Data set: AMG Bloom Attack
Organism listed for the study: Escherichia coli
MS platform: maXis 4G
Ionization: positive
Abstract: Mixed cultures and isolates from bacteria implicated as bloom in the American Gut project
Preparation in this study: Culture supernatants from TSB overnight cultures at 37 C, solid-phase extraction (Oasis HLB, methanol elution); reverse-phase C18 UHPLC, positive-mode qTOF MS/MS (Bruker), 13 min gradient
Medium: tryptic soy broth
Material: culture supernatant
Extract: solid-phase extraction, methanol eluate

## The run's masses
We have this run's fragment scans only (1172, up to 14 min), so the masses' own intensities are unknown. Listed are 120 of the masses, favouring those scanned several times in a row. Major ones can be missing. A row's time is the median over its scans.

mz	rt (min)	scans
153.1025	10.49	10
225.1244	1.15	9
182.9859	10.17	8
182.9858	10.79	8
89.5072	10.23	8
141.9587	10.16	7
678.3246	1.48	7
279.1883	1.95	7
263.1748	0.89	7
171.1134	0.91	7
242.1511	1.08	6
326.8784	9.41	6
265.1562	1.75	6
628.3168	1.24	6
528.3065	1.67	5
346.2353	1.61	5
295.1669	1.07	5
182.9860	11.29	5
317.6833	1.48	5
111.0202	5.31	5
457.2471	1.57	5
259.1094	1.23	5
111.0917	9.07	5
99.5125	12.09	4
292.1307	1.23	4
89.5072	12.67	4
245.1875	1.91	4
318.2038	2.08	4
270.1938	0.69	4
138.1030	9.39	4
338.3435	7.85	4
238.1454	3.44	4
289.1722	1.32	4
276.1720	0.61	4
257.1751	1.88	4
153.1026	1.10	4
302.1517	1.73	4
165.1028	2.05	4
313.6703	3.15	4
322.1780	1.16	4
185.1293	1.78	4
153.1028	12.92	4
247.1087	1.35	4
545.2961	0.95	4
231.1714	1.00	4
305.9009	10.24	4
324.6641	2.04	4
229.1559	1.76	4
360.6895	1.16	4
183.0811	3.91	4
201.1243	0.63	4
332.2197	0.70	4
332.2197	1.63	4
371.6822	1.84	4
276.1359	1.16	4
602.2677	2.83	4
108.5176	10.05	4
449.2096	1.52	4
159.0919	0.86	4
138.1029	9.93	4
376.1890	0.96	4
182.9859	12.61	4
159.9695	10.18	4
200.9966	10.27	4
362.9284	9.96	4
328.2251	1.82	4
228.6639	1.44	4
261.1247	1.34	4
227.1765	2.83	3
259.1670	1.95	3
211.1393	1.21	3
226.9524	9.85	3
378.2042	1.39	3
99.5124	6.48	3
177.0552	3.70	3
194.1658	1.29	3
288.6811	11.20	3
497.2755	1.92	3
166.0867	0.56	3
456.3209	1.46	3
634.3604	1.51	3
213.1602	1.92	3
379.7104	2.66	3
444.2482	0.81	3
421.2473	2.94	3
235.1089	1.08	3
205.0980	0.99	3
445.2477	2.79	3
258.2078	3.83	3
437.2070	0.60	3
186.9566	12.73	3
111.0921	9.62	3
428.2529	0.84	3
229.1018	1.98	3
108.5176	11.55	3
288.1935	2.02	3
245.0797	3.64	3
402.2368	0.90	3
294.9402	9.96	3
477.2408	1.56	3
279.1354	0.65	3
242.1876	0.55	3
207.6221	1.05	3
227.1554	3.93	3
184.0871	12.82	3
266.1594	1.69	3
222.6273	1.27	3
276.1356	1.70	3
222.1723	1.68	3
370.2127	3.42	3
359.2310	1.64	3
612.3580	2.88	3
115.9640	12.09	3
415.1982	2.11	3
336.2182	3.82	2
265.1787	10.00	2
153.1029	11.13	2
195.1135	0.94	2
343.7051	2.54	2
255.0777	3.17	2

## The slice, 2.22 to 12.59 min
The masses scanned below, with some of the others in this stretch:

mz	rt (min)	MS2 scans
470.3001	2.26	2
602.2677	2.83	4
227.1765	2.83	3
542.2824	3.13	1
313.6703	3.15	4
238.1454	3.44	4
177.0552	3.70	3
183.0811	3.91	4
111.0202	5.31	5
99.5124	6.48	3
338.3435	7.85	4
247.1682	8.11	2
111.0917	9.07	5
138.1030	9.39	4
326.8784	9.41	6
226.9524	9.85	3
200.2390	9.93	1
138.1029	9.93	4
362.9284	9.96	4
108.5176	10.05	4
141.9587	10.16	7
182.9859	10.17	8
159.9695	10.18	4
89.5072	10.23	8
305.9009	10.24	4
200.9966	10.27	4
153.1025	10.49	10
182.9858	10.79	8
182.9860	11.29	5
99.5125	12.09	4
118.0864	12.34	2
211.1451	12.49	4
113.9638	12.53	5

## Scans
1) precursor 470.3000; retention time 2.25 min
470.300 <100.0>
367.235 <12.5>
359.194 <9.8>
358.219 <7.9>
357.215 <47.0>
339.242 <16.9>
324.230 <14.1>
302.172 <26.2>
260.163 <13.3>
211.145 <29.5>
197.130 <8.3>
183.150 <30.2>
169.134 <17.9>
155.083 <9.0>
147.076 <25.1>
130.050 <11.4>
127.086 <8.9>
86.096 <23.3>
Ion C22H40N5O6+, likely [M+H]+ of C22H39N5O6; structure open. Likely class: Polypeptides.

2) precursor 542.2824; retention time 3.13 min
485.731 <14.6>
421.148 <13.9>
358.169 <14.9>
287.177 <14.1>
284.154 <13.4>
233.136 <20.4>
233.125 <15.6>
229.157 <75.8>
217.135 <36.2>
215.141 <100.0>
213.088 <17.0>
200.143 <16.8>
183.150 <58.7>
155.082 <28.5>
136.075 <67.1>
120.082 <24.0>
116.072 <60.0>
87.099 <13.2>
By mass alone: 120.082 C8H10N+, 116.072 C5H10NO2+.

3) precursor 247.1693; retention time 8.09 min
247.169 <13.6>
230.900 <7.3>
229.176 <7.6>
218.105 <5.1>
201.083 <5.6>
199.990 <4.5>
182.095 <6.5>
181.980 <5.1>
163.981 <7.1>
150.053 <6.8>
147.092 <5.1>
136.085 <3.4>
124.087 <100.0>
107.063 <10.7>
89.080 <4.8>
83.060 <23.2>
The ion is C12H19N6+. This scan alone may not settle the call.

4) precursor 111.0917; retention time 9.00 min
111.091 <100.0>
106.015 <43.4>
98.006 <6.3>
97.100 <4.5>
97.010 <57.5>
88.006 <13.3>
Ion formula probably C6H11N2+. This scan alone may not settle the call.

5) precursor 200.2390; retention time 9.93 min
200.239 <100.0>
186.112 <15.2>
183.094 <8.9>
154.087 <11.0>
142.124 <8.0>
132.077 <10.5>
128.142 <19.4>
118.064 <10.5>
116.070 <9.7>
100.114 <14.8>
Ion formula probably C13H30N+. This scan alone may not settle the call.

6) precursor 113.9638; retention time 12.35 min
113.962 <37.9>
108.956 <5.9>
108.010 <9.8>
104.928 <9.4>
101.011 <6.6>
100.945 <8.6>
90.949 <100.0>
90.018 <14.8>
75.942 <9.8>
Reads as iron adduct ion (FeC2H4NO+). This scan alone may not settle the call.

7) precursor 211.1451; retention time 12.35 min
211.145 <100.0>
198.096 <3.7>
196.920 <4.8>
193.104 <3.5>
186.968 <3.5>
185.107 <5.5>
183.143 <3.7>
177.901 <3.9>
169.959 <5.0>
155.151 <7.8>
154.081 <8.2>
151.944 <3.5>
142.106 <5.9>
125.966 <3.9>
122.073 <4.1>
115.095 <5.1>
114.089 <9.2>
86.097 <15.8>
The ion is C11H19N2O2+. This scan alone may not settle the call.

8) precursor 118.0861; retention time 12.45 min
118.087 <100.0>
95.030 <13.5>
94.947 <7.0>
Ion formula probably C5H12NO2+.

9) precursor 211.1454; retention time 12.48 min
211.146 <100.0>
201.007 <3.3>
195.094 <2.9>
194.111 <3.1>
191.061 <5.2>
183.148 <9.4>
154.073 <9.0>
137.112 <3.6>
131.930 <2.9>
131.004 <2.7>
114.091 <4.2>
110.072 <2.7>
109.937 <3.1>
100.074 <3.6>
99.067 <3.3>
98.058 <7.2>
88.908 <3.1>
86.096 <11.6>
Peaks explained: 183.148 C10H19N2O+, 114.091 C6H12NO+, 100.074 C5H10NO+, 86.096 C5H12N+. [M+H]+ of C11H18N2O2; a weak lead is Cyclo(proline-leucine), CC(C)CC1NC(=O)C2CCCN2C1=O or something close to it.

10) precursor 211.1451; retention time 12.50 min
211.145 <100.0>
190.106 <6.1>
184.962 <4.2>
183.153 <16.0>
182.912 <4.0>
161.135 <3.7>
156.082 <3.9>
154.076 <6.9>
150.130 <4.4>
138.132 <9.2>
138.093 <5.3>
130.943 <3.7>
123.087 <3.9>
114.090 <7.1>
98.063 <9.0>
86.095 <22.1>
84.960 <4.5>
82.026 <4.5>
Assigned product ions: 138.093 C8H12NO+, 86.095 C5H12N+. [M+H]+ of C11H18N2O2; a weak lead is Cyclo(proline-leucine), CC(C)CC1NC(=O)C2CCCN2C1=O or something close to it.

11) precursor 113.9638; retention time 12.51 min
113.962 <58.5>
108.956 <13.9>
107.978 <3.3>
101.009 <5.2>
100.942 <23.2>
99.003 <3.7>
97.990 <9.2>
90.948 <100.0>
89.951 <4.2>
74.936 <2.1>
Reads as iron adduct ion (FeC2H4NO+).

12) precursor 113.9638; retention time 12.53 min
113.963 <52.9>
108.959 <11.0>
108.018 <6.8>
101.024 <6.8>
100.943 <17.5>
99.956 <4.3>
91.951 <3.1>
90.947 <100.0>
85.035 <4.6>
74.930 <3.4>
Reads as iron adduct ion (FeC2H4NO+).

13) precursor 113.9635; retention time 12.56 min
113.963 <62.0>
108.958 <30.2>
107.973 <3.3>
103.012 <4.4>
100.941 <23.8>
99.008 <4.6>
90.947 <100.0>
Likely inorganic or metal-containing ion.

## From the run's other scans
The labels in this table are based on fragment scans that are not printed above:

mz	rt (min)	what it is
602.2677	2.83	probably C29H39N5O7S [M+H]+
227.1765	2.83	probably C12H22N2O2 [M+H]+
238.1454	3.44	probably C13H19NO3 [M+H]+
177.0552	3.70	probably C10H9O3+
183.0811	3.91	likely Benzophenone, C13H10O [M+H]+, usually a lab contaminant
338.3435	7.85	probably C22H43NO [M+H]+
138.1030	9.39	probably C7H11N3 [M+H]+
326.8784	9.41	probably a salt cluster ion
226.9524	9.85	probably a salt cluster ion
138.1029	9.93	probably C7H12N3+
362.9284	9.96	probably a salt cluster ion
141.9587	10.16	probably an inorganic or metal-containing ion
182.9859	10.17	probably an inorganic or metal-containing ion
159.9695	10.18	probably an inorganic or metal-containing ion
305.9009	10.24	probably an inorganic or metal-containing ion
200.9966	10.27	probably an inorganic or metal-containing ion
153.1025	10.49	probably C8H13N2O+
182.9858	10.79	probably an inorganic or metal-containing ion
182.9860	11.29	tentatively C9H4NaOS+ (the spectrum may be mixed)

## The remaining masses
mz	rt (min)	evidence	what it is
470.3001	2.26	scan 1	probably C22H39N5O6 [M+H]+
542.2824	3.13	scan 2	unlabelled
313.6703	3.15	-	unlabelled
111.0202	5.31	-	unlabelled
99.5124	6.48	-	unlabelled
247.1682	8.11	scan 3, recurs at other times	probably C12H19N6+ (perhaps background, or a peak's tail)
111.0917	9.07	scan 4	tentatively C6H11N2+
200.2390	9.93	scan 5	tentatively C13H30N+
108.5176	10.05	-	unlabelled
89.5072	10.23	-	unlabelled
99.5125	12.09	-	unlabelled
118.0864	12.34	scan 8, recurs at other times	tentatively C5H12NO2+ (perhaps background, or a peak's tail)
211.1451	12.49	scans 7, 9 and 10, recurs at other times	tentatively Cyclo(proline-leucine) or an isomer, C11H18N2O2 [M+H]+ (perhaps background, or a peak's tail)
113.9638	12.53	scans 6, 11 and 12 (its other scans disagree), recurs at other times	probably an iron adduct ion (perhaps background, or a peak's tail)